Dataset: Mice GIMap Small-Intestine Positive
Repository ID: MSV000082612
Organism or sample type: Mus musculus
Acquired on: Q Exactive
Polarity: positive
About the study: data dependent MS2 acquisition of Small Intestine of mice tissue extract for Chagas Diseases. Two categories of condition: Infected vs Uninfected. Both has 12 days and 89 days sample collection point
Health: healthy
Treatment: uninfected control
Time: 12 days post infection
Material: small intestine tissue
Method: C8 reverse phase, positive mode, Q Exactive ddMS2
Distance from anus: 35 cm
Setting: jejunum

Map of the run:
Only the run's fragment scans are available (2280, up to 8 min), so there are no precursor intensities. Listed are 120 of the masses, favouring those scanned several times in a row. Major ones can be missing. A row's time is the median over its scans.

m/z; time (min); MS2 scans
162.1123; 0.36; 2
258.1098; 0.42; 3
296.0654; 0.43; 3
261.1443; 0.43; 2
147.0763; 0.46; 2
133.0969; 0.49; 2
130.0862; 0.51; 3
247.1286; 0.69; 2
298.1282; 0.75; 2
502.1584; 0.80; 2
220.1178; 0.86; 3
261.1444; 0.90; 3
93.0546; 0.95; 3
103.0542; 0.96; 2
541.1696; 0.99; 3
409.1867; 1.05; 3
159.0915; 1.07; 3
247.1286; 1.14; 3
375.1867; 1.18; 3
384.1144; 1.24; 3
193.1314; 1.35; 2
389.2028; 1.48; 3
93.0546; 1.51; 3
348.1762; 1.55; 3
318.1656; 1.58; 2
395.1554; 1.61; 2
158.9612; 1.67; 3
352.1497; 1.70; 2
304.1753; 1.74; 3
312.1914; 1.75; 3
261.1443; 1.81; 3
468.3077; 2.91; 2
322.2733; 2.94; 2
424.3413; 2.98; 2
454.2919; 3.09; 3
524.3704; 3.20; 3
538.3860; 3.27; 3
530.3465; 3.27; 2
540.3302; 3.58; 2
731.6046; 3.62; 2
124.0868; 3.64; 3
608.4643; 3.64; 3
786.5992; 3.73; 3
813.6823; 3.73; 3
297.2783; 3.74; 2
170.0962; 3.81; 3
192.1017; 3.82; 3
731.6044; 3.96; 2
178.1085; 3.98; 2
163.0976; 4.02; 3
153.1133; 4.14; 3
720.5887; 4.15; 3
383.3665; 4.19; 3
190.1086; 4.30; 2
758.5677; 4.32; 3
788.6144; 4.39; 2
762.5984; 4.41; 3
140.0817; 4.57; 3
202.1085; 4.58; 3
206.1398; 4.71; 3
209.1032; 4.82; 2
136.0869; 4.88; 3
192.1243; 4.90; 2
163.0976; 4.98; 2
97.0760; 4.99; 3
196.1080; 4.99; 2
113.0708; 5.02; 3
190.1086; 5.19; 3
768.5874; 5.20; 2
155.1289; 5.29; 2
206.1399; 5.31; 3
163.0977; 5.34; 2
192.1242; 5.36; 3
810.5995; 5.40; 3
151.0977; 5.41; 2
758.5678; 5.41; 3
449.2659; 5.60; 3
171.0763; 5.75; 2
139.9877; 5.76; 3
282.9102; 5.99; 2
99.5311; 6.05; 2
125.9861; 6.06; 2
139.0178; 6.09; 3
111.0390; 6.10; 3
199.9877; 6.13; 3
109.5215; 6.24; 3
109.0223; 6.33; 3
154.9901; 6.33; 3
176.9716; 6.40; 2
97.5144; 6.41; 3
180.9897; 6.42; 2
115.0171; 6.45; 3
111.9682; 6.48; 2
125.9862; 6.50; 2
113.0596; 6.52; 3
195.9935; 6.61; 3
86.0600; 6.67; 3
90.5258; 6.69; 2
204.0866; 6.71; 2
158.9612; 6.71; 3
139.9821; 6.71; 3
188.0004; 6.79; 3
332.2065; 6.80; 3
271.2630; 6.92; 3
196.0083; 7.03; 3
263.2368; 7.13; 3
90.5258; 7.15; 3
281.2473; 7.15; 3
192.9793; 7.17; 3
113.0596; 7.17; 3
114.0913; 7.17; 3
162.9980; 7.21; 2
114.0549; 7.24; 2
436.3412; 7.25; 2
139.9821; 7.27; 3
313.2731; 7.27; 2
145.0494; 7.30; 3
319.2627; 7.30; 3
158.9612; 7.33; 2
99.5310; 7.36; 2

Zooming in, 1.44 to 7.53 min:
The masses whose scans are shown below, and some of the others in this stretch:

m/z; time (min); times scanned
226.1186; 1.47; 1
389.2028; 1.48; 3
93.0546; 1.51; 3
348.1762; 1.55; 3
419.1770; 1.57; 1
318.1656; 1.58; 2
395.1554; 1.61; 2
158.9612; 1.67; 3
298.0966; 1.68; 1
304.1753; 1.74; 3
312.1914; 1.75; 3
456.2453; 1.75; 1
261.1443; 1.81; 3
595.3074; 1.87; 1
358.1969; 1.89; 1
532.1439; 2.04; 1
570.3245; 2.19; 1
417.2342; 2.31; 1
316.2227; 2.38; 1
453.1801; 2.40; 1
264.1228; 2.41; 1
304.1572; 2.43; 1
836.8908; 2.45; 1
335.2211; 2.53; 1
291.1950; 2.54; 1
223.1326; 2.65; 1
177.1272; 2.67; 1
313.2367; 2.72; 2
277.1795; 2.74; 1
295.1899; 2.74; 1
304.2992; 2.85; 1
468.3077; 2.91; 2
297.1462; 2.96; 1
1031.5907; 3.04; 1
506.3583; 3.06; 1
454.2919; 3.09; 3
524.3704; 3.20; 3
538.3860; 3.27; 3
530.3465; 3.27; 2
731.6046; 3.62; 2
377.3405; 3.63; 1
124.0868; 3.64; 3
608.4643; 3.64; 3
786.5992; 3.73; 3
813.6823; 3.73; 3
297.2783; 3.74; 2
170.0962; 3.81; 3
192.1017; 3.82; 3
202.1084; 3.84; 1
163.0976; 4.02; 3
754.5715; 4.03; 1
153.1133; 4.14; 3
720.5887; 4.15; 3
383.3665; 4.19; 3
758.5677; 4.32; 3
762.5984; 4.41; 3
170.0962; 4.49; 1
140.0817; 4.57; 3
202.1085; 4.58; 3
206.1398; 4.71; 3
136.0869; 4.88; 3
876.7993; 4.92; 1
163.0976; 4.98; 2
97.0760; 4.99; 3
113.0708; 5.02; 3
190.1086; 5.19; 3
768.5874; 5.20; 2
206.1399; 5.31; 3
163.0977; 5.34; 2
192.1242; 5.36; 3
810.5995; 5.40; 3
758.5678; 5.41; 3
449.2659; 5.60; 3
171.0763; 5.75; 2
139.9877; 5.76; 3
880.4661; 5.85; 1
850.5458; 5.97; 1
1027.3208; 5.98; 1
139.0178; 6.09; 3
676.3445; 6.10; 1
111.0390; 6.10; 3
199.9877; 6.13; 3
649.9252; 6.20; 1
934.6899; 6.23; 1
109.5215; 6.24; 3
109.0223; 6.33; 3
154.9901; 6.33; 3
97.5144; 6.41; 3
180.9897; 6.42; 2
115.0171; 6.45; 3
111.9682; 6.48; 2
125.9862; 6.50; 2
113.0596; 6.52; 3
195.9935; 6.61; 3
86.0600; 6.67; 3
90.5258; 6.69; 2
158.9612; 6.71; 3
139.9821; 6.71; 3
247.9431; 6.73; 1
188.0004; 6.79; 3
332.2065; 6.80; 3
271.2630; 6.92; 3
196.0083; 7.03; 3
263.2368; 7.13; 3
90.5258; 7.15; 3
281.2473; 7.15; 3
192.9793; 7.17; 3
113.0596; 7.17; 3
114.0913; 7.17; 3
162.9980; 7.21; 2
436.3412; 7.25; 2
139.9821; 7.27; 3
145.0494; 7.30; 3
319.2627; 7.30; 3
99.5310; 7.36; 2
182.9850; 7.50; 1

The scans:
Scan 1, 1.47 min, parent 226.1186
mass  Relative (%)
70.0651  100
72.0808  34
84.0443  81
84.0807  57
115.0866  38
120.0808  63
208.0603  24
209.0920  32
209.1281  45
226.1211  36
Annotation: Ion formula C10H16N3O3+; adduct and structure open.
Chance of each structure for C10H15N3O3 [M+H]+: 0.18 5-oxo-N-(pyrrolidine-2-carbonyl)pyrrolidine-2-carboxamide, O=C1CCC(C(=O)NC(=O)C2CCCN2)N1 | 0.82 other
Fragment ions: 70.0651: C4H8N+ | 72.0808: C4H10N+ | 84.0443: C4H6NO+ | 84.0807: C5H10N+ | 115.0866: C5H11N2O+ | 120.0808: C8H10N+ | 209.0920: C10H13N2O3+ (loss of NH3) | 226.1211: precursor

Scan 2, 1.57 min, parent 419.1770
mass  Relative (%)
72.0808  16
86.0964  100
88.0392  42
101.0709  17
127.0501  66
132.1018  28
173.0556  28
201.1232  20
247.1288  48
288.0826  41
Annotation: Likely formula C16H26N4O9 ([M+H]+, ion C16H27N4O9+).
Chance of each structure for C16H26N4O9 [M+H]+: 0.08 CCC(C)C(NC(=O)C(CC(=O)O)NC(=O)C(CC(=O)O)NC(=O)CN)C(=O)O (in silico) | 0.06 CC(C)CC(NC(=O)C(CC(=O)O)NC(=O)C(CC(=O)O)NC(=O)CN)C(=O)O (in silico) | 0.86 other
Fragment ions: 72.0808: C4H10N+ | 86.0964: C5H12N+ | 88.0392: C3H6NO2+ | 101.0709: C4H9N2O+ | 127.0501: C5H7N2O2+ | 132.1018: C6H14NO2+ | 173.0556: C6H9N2O4+ | 201.1232: C9H17N2O3+ | 247.1288: C10H19N2O5+ | 288.0826: C10H14N3O7+

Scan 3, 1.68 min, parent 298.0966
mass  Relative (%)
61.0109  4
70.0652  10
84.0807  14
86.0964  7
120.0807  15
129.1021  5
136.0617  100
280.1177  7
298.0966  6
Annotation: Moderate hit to 5'-methylthioadenosine, CSCC1OC(n2cnc3c(N)ncnc32)C(O)C1O; C11H15N5O3S as [M+H]+. The formula is firmer than the structure.
Fragment ions: 61.0109: C2H5S+ | 136.0617: C5H6N5+ | 298.0966: precursor

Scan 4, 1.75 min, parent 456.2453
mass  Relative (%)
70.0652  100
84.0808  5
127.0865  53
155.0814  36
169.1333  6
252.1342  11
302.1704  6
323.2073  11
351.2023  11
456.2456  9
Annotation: Likely formula C20H33N5O7 ([M+H]+, ion C20H34N5O7+).
Chance of each structure for C20H33N5O7 [M+H]+: 0.22 CC(C)C(NC(=O)C1CCCN1C(=O)C1CCCN1C(=O)CN)C(=O)NC(CO)C(=O)O (in silico) | 0.78 other
Fragment ions: 70.0652: C4H8N+ | 84.0808: C5H10N+ | 127.0865: C6H11N2O+ | 155.0814: C7H11N2O2+ | 169.1333: C9H17N2O+ | 252.1342: C12H18N3O3+ | 302.1704: C13H24N3O5+ | 351.2023: C17H27N4O4+ | 456.2456: precursor

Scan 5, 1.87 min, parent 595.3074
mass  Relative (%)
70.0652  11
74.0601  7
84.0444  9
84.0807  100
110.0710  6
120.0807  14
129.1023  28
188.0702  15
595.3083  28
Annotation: Ion formula C27H43N6O9+; adduct and structure open.
Fragment ions: 70.0652: C4H8N+ | 74.0601: C3H8NO+ | 84.0444: C4H6NO+ | 84.0807: C5H10N+ | 110.0710: C5H8N3+ | 120.0807: C8H10N+ | 129.1023: C6H13N2O+ | 188.0702: C11H10NO2+ | 595.3083: precursor

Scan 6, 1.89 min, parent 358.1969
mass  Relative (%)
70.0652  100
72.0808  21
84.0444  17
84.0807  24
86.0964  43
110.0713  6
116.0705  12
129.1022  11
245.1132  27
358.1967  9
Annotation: Likely formula C16H27N3O6 ([M+H]+, ion C16H28N3O6+).
Chance of each structure for C16H27N3O6 [M+H]+: 0.12 Pro-Glu-Ile, CCC(C)C(NC(=O)C(CCC(=O)O)NC(=O)C1CCCN1)C(=O)O | 0.03 Glu-Ile-Pro, CCC(C)C(NC(=O)C(N)CCC(=O)O)C(=O)N1CCCC1C(=O)O | 0.85 other
Fragment ions: 70.0652: C4H8N+ | 72.0808: C4H10N+ | 84.0444: C4H6NO+ | 84.0807: C5H10N+ | 86.0964: C5H12N+ | 110.0713: C5H8N3+ | 116.0705: C5H10NO2+ | 129.1022: C6H13N2O+ | 245.1132: C10H17N2O5+ | 358.1967: precursor

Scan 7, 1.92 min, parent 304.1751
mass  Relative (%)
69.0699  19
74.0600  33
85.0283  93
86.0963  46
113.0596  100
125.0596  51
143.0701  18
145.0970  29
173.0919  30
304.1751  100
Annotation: Lipid: CAR 7:1;O2 (C14H25NO6, [M+H]+).
Fragment ions: 69.0699: C5H9+ | 74.0600: C3H8NO+ | 85.0283: C4H5O2+ | 86.0963: C5H12N+ | 113.0596: C6H9O2+ | 125.0596: C7H9O2+ | 143.0701: C7H11O3+ | 304.1751: precursor

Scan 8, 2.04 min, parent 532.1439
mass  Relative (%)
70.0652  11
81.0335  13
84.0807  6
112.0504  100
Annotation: Fragments with one fitting formula: 112.0504 C4H6N3O+, 84.0807 C5H10N+, 81.0335 C5H5O+, 70.0652 C4H8N+. Formula: undetermined. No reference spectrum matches.

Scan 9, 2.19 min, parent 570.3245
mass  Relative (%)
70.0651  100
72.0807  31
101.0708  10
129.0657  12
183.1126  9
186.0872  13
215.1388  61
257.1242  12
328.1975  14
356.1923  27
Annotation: Likely formula C25H43N7O8 ([M+H]+, ion C25H44N7O8+).
Chance of each structure for C25H43N7O8 [M+H]+: 0.07 CC(N)C(=O)NCC(=O)NCC(=O)NC(C)C(=O)NC(C(=O)N1CCCC1C(=O)NC(C(=O)O)C(C)C)C(C)C (in silico) | 0.03 CC(NC(=O)CN)C(=O)NCC(=O)NC(C)C(=O)NC(C(=O)N1CCCC1C(=O)NC(C(=O)O)C(C)C)C(C)C (in silico) | 0.90 other
Fragment ions: 70.0651: C4H8N+ | 72.0807: C4H10N+ | 101.0708: C4H9N2O+ | 129.0657: C5H9N2O2+ | 183.1126: C9H15N2O2+ | 186.0872: C7H12N3O3+ | 215.1388: C10H19N2O3+ | 257.1242: C10H17N4O4+ | 356.1923: C15H26N5O5+

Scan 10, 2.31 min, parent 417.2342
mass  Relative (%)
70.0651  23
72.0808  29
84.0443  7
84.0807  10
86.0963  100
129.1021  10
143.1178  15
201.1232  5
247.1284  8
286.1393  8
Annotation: Likely formula C18H32N4O7 ([M+H]+, ion C18H33N4O7+).
Fragment ions: 70.0651: C4H8N+ | 72.0808: C4H10N+ | 84.0443: C4H6NO+ | 84.0807: C5H10N+ | 86.0963: C5H12N+ | 129.1021: C6H13N2O+ | 143.1178: C7H15N2O+ | 201.1232: C9H17N2O3+ | 247.1284: C10H19N2O5+ | 286.1393: C12H20N3O5+

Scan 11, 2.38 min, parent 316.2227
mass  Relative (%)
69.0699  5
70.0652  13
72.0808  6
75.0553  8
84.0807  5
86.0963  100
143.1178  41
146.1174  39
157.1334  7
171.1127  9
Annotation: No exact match. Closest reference: H-Leu-Ile-OH, CCC(C)C(NC(=O)C(N)CC(C)C)C(=O)O ([M+H]+ 245.1860), shifted by +71.0371 (+C3H5NO). Likely C15H29N3O4, observed as [M+H]+. The link is tentative.
Fragment ions: 69.0699: C5H9+ | 70.0652: C4H8N+ | 72.0808: C4H10N+ | 84.0807: C5H10N+ | 86.0963: C5H12N+ | 143.1178: C7H15N2O+ | 146.1174: C7H16NO2+ | 157.1334: C8H17N2O+

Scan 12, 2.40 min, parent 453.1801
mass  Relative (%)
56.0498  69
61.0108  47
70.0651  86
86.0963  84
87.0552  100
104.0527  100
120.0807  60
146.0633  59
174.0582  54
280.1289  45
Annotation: Likely formula C20H28N4O6S ([M+H]+, ion C20H29N4O6S+).
Chance of each structure for C20H28N4O6S [M+H]+: 0.23 CSCCC(NC(C)=O)C(=O)NC(CC(N)=O)C(=O)NC(Cc1ccccc1)C(=O)O (in silico) | 0.77 other
Fragment ions: 56.0498: C3H6N+ | 61.0108: C2H5S+ | 70.0651: C4H8N+ | 86.0963: C5H12N+ | 87.0552: C3H7N2O+ | 104.0527: C4H10NS+ | 120.0807: C8H10N+ | 146.0633: C6H12NOS+ | 174.0582: C7H12NO2S+ | 280.1289: C13H18N3O4+

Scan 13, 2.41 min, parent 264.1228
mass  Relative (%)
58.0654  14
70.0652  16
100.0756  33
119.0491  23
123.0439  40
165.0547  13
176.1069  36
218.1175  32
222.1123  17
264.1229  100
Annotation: Ion formula C14H18NO4+; adduct and structure open.
Fragment ions: 58.0654: C3H8N+ | 70.0652: C4H8N+ | 100.0756: C5H10NO+ | 119.0491: C8H7O+ | 123.0439: C7H7O2+ | 165.0547: C9H9O3+ (loss of C5H9NO) | 176.1069: C11H14NO+ (loss of C3H4O3) | 218.1175: C13H16NO2+ (loss of CH2O2) | 222.1123: C12H16NO3+ (loss of C2H2O) | 264.1229: precursor

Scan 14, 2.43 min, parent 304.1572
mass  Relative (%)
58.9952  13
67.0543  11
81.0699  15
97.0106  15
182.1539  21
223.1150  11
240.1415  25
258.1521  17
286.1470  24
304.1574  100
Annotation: Likely formula C14H25NO4S ([M+H]+, ion C14H26NO4S+). Class: Carboxylic acids and derivatives.
Chance of each structure for C14H25NO4S [M+H]+: 0.15 O=C(O)CCCCCCCCCC1NC(C(=O)O)CS1 (in silico) | 0.85 other
Fragment ions: 58.9952: C2H3S+ | 67.0543: C5H7+ | 81.0699: C6H9+ | 97.0106: C5H5S+ | 182.1539: C11H20NO+ | 223.1150: C13H19OS+ | 240.1415: C13H22NOS+ (loss of CH2O2 + H2O) | 258.1521: C13H24NO2S+ (loss of CH2O2) | 286.1470: C14H24NO3S+ (loss of H2O) | 304.1574: precursor

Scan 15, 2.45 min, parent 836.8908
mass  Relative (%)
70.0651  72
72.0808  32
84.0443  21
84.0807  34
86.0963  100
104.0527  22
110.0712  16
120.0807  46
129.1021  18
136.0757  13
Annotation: Fragments with one fitting formula: 136.0757 C8H10NO+, 129.1021 C6H13N2O+, 120.0807 C8H10N+, 110.0712 C5H8N3+, 86.0963 C5H12N+, 84.0807 C5H10N+, 84.0443 C4H6NO+, 72.0808 C4H10N+, 70.0651 C4H8N+. Often a marker: 120.0807 (phenylalanine immonium), 110.0712 (histidine immonium), 86.0963 (leucine or isoleucine immonium); isomers are possible. Formula: undetermined. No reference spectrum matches.

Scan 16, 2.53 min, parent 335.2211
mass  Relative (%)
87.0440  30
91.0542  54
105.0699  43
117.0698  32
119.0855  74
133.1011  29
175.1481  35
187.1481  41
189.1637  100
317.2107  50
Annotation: Ion formula C20H31O4+; adduct and structure open.
Fragment ions: 87.0440: C4H7O2+ | 91.0542: C7H7+ | 105.0699: C8H9+ | 117.0698: C9H9+ | 119.0855: C9H11+ | 133.1011: C10H13+ | 175.1481: C13H19+ | 187.1481: C14H19+ | 189.1637: C14H21+ | 317.2107: C20H29O3+ (loss of H2O)

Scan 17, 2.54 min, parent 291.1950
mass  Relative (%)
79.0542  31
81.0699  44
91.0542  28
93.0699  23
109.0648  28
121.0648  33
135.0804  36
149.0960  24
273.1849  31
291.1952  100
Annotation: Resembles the [M+H-H2O]+ spectrum of FA 18:3;O2 (m/z 293.2111); the precursor differs by -H2. Ion formula C18H27O3+. The link is tentative.
Fragment ions: 79.0542: C6H7+ | 81.0699: C6H9+ | 91.0542: C7H7+ | 93.0699: C7H9+ | 109.0648: C7H9O+ | 121.0648: C8H9O+ | 135.0804: C9H11O+ | 149.0960: C10H13O+ | 273.1849: C18H25O2+ (loss of H2O) | 291.1952: precursor

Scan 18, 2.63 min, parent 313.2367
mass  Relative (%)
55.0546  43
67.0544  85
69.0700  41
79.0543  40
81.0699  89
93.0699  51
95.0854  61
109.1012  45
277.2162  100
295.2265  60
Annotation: Best formula C18H32O4 as [M+H]+; not identified further.
Fragment ions: 55.0546: C4H7+ | 67.0544: C5H7+ | 69.0700: C5H9+ | 79.0543: C6H7+ | 81.0699: C6H9+ | 93.0699: C7H9+ | 95.0854: C7H11+ | 109.1012: C8H13+ | 277.2162: C18H29O2+ (loss of 2 H2O) | 295.2265: C18H31O3+ (loss of H2O)

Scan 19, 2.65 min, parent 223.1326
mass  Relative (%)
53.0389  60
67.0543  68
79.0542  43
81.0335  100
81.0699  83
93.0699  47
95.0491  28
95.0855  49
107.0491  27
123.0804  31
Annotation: Ion formula C13H19O3+; adduct and structure open.
Fragment ions: 53.0389: C4H5+ | 67.0543: C5H7+ | 79.0542: C6H7+ | 81.0335: C5H5O+ | 81.0699: C6H9+ | 93.0699: C7H9+ | 95.0491: C6H7O+ | 95.0855: C7H11+ | 107.0491: C7H7O+ | 123.0804: C8H11O+

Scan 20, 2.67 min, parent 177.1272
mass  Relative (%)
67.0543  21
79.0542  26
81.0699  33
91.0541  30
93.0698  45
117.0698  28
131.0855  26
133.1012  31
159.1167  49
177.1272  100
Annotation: Ion formula C12H17O+; adduct and structure open.
Fragment ions: 67.0543: C5H7+ | 79.0542: C6H7+ (loss of C6H10O) | 81.0699: C6H9+ (loss of C6H8O) | 91.0541: C7H7+ (loss of C5H10O) | 93.0698: C7H9+ (loss of C5H8O) | 117.0698: C9H9+ (loss of C3H8O) | 131.0855: C10H11+ (loss of C2H6O) | 133.1012: C10H13+ (loss of C2H4O) | 159.1167: C12H15+ (loss of H2O) | 177.1272: precursor

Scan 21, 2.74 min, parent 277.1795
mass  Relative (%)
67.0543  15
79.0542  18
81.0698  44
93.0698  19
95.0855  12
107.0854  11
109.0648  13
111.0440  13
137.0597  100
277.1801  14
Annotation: Ion formula C17H25O3+; adduct and structure open.
Fragment ions: 67.0543: C5H7+ | 79.0542: C6H7+ | 81.0698: C6H9+ | 93.0698: C7H9+ | 95.0855: C7H11+ | 107.0854: C8H11+ | 109.0648: C7H9O+ | 111.0440: C6H7O2+ | 137.0597: C8H9O2+ | 277.1801: precursor

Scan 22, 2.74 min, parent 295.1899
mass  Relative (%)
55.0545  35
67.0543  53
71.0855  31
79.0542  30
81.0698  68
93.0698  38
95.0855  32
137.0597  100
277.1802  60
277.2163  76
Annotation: Ion formula C17H27O4+; adduct and structure open.
Fragment ions: 55.0545: C4H7+ | 67.0543: C5H7+ | 71.0855: C5H11+ | 79.0542: C6H7+ | 81.0698: C6H9+ | 93.0698: C7H9+ | 95.0855: C7H11+ | 137.0597: C8H9O2+ | 277.1802: C17H25O3+ (loss of H2O)

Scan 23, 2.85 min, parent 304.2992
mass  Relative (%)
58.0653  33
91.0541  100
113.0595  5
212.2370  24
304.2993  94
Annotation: Ion formula C21H38N+; adduct and structure open. Class: Benzene and substituted derivatives.
Fragment ions: 58.0653: C3H8N+ | 91.0541: C7H7+ | 212.2370: C14H30N+ (loss of C7H8) | 304.2993: precursor

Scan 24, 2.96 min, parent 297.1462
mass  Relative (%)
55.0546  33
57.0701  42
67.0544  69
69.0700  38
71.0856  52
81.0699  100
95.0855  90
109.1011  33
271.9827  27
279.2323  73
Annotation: Fragments with one fitting formula: 109.1011 C8H13+, 95.0855 C7H11+, 81.0699 C6H9+, 71.0856 C5H11+, 69.0700 C5H9+, 67.0544 C5H7+, 57.0701 C4H9+, 55.0546 C4H7+. Formula: undetermined. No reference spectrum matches.

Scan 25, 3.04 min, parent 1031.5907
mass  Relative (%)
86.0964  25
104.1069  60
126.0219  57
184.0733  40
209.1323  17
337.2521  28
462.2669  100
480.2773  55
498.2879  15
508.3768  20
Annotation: [2M+H]+ of C26H45NO7S. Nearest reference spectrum Taurocholic acid, C(CNC(=O)CCC(C)C1CCC2C3C(O)CC4CC(O)CCC4(C)C3CC(O)C12C)S(=O)(=O)O; the fit is partial, so an isomer is as likely.
Fragment ions: 126.0219: C2H8NO3S+ | 462.2669: C26H40NO4S+ | 480.2773: C26H42NO5S+ | 498.2879: C26H44NO6S+

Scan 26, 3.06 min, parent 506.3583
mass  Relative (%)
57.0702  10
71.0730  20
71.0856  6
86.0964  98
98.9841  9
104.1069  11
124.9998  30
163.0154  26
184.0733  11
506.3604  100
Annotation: Ion formula C26H53NO6P+; adduct and structure open. Class: Glycerophospholipids.
Fragment ions: 57.0702: C4H9+ | 71.0856: C5H11+ | 86.0964: C5H12N+ | 98.9841: H4O4P+ | 104.1069: C5H14NO+ | 124.9998: C2H6O4P+ | 163.0154: C5H8O4P+ | 184.0733: C5H15NO4P+ | 506.3604: precursor

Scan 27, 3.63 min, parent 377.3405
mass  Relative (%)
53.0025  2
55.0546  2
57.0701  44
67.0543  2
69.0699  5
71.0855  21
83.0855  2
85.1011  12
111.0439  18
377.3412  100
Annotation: Ion formula C25H45O2+; adduct and structure open. Class: Phenols.
Fragment ions: 53.0025: C3HO+ | 55.0546: C4H7+ | 57.0701: C4H9+ | 67.0543: C5H7+ | 69.0699: C5H9+ | 71.0855: C5H11+ | 83.0855: C6H11+ | 85.1011: C6H13+ | 111.0439: C6H7O2+ | 377.3412: precursor

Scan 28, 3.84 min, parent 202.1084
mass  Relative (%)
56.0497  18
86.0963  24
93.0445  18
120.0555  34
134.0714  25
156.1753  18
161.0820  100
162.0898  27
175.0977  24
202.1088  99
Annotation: Tentative composition C10H12N5+.
Fragment ions: 56.0497: C3H6N+ | 93.0445: C5H5N2+ | 120.0555: C6H6N3+ (loss of C4H6N2) | 134.0714: C7H8N3+ (loss of C3H4N2) | 161.0820: C8H9N4+ (loss of C2H3N) | 162.0898: C8H10N4+• | 175.0977: C9H11N4+ (loss of HCN) | 202.1088: precursor

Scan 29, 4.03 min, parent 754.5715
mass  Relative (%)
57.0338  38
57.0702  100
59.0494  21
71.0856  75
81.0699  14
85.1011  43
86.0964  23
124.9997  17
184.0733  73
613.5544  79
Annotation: Tentative composition C43H81NO7P+.
Fragment ions: 57.0338: C3H5O+ | 57.0702: C4H9+ | 59.0494: C3H7O+ | 71.0856: C5H11+ | 81.0699: C6H9+ | 85.1011: C6H13+ | 86.0964: C5H12N+ | 124.9997: C2H6O4P+ | 184.0733: C5H15NO4P+ | 613.5544: C41H73O3+

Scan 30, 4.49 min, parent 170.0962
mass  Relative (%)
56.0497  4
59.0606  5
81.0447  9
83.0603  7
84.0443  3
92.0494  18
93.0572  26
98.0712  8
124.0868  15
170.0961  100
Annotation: Ion formula C12H12N+; adduct and structure open.

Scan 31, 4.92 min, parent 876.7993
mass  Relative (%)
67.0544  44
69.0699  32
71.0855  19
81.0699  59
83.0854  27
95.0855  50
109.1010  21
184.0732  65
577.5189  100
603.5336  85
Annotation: Precursor ion composition C55H106NO6+; no structure assigned.
Fragment ions: 67.0544: C5H7+ | 69.0699: C5H9+ | 71.0855: C5H11+ | 81.0699: C6H9+ | 83.0854: C6H11+ | 95.0855: C7H11+ | 109.1010: C8H13+ | 577.5189: C37H69O4+ | 603.5336: C39H71O4+

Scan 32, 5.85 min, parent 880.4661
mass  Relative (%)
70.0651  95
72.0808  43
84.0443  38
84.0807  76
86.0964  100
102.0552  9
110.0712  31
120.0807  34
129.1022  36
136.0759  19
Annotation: Fragments with one fitting formula: 136.0759 C8H10NO+, 129.1022 C6H13N2O+, 120.0807 C8H10N+, 110.0712 C5H8N3+, 102.0552 C4H8NO2+, 86.0964 C5H12N+, 84.0807 C5H10N+, 84.0443 C4H6NO+, 72.0808 C4H10N+, 70.0651 C4H8N+. Often a marker: 136.0759 (tyrosine immonium), 120.0807 (phenylalanine immonium), 110.0712 (histidine immonium); isomers are possible. Formula: undetermined. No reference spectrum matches.

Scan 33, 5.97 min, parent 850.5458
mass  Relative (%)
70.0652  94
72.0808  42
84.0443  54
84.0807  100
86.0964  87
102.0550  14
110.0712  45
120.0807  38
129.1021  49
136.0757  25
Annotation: Fragments with one fitting formula: 136.0757 C8H10NO+, 129.1021 C6H13N2O+, 120.0807 C8H10N+, 110.0712 C5H8N3+, 102.0550 C4H8NO2+, 86.0964 C5H12N+, 84.0807 C5H10N+, 84.0443 C4H6NO+, 72.0808 C4H10N+, 70.0652 C4H8N+. Often a marker: 136.0757 (tyrosine immonium), 120.0807 (phenylalanine immonium), 110.0712 (histidine immonium); isomers are possible. Formula: undetermined. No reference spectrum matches.

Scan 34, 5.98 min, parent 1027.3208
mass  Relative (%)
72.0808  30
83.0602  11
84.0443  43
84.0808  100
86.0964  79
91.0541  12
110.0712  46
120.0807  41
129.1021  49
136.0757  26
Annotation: Fragments with one fitting formula: 136.0757 C8H10NO+, 129.1021 C6H13N2O+, 120.0807 C8H10N+, 110.0712 C5H8N3+, 91.0541 C7H7+, 86.0964 C5H12N+, 84.0808 C5H10N+, 84.0443 C4H6NO+, 83.0602 C4H7N2+, 72.0808 C4H10N+. Often a marker: 136.0757 (tyrosine immonium), 120.0807 (phenylalanine immonium), 110.0712 (histidine immonium); isomers are possible. Formula: undetermined. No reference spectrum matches.

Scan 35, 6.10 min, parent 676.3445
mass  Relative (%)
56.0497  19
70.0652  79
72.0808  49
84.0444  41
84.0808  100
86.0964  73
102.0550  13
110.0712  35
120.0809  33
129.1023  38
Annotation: Fragments with one fitting formula: 129.1023 C6H13N2O+, 120.0809 C8H10N+, 110.0712 C5H8N3+, 102.0550 C4H8NO2+, 86.0964 C5H12N+, 84.0808 C5H10N+, 84.0444 C4H6NO+, 72.0808 C4H10N+, 70.0652 C4H8N+, 56.0497 C3H6N+. Often a marker: 120.0809 (phenylalanine immonium), 110.0712 (histidine immonium), 86.0964 (leucine or isoleucine immonium); isomers are possible. Formula: undetermined. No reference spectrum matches.

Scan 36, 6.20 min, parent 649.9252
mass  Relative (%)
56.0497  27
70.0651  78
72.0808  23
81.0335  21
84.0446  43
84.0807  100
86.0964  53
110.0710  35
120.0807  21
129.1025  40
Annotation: Fragments with one fitting formula: 129.1025 C6H13N2O+, 120.0807 C8H10N+, 110.0710 C5H8N3+, 86.0964 C5H12N+, 84.0807 C5H10N+, 84.0446 C4H6NO+, 81.0335 C5H5O+, 72.0808 C4H10N+, 70.0651 C4H8N+, 56.0497 C3H6N+. Often a marker: 120.0807 (phenylalanine immonium), 110.0710 (histidine immonium), 86.0964 (leucine or isoleucine immonium); isomers are possible. Formula: undetermined. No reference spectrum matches.

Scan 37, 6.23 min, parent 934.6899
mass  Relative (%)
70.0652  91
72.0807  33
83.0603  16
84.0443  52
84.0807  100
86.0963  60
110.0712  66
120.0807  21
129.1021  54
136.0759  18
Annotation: Fragments with one fitting formula: 136.0759 C8H10NO+, 129.1021 C6H13N2O+, 120.0807 C8H10N+, 110.0712 C5H8N3+, 86.0963 C5H12N+, 84.0807 C5H10N+, 84.0443 C4H6NO+, 83.0603 C4H7N2+, 72.0807 C4H10N+, 70.0652 C4H8N+. Often a marker: 136.0759 (tyrosine immonium), 120.0807 (phenylalanine immonium), 110.0712 (histidine immonium); isomers are possible. Formula: undetermined. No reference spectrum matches.

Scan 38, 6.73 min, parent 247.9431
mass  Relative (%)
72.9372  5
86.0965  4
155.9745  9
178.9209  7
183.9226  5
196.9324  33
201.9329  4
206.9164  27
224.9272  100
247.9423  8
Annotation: Reads as inorganic or metal-containing ion.

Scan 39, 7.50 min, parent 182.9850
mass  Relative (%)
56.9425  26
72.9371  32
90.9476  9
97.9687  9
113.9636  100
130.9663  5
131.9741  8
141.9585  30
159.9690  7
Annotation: Reads as inorganic or metal-containing ion.

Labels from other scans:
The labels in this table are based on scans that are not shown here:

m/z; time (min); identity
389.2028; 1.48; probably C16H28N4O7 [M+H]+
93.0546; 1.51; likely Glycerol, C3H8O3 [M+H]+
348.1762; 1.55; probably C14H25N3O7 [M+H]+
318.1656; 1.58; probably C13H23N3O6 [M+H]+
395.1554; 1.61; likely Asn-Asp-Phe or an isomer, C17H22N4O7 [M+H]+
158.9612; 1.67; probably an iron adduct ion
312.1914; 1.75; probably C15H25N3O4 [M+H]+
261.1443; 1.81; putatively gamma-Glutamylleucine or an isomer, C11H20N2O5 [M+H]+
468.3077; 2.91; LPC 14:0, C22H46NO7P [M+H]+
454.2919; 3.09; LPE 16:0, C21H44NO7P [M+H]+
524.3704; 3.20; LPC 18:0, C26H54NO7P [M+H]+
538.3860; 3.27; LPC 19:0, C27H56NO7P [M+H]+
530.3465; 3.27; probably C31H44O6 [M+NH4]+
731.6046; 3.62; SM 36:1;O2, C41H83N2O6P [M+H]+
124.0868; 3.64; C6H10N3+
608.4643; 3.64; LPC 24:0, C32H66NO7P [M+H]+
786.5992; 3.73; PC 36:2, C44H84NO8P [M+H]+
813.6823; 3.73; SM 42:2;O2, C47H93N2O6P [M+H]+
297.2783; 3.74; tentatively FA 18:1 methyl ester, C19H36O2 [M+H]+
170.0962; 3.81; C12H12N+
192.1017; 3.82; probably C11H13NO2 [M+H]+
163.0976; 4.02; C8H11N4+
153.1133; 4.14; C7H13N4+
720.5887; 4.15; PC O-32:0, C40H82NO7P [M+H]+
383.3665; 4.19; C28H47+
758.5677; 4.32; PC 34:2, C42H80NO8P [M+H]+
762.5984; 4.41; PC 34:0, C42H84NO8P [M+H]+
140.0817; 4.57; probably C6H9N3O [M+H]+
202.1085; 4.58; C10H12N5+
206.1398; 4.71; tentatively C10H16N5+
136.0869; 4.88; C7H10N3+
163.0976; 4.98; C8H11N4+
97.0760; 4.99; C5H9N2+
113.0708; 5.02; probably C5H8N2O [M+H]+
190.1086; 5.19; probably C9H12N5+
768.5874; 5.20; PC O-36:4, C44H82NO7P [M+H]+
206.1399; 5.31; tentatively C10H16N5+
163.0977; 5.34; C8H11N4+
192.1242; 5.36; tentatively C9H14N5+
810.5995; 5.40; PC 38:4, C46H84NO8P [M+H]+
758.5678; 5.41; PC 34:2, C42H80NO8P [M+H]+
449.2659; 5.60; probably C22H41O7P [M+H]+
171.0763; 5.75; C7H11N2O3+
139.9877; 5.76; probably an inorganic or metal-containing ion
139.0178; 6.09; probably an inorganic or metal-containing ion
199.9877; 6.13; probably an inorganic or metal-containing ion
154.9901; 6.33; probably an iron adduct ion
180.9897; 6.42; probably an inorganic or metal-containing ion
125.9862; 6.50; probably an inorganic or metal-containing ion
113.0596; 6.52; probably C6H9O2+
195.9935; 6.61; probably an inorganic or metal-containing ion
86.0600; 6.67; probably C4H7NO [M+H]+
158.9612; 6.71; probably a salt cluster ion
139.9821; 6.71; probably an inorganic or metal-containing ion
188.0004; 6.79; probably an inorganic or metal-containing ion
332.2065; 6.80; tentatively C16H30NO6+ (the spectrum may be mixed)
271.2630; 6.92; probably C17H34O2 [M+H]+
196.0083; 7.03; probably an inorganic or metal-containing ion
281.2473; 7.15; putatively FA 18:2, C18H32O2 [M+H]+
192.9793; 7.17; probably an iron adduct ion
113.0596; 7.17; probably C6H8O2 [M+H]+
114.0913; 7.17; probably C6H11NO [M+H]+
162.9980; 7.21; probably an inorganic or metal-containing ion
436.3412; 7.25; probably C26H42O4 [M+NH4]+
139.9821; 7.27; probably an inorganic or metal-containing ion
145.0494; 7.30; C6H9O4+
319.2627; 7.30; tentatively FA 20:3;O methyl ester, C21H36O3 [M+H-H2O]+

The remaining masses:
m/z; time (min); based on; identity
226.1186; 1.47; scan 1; C10H16N3O3+
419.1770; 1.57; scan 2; probably C16H26N4O9 [M+H]+
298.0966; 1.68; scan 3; tentatively 5'-methylthioadenosine or an isomer, C11H15N5O3S [M+H]+
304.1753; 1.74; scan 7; CAR 7:1;O2, C14H25NO6 [M+H]+
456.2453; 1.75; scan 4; probably C20H33N5O7 [M+H]+
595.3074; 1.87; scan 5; C27H43N6O9+
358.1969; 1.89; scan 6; probably C16H27N3O6 [M+H]+
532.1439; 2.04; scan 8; no label
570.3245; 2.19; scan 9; probably C25H43N7O8 [M+H]+
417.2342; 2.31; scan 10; probably C18H32N4O7 [M+H]+
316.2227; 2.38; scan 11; probably C15H29N3O4 [M+H]+
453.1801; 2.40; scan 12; probably C20H28N4O6S [M+H]+
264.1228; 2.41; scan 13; C14H18NO4+
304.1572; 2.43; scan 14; probably C14H25NO4S [M+H]+
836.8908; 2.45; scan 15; no label
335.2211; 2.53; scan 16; C20H31O4+
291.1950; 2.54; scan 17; C18H27O3+
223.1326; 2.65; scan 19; C13H19O3+
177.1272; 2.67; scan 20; C12H17O+
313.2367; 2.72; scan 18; probably C18H32O4 [M+H]+
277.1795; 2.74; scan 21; C17H25O3+
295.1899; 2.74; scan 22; C17H27O4+
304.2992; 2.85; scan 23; C21H38N+
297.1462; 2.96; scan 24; no label
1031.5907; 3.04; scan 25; tentatively Taurocholic acid or an isomer, C26H45NO7S [2M+H]+
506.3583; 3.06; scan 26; C26H53NO6P+
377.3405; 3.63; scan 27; C25H45O2+
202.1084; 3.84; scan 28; tentatively C10H12N5+
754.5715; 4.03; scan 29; tentatively C43H81NO7P+
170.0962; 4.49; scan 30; probably C12H12N+
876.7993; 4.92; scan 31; C55H106NO6+
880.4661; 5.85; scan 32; no label
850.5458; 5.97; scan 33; no label
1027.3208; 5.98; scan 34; no label
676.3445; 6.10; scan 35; no label
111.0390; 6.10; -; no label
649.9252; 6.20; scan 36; no label
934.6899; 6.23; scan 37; no label
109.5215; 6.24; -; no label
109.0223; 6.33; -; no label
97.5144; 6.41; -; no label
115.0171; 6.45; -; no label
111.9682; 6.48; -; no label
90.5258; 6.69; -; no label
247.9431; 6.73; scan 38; probably an inorganic or metal-containing ion
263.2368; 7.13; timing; probably [M+H-H2O]+ of the molecule that gives 281.2473 (putatively FA 18:2)
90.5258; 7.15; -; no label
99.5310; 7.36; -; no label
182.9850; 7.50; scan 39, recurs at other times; probably an inorganic or metal-containing ion (perhaps background, or a peak's tail)

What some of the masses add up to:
- At 7.15 min, 2 masses probably come from one molecule, putatively FA 18:2 (C18H32O2): 281.2473 [M+H]+ and 263.2368 [M+H-H2O]+.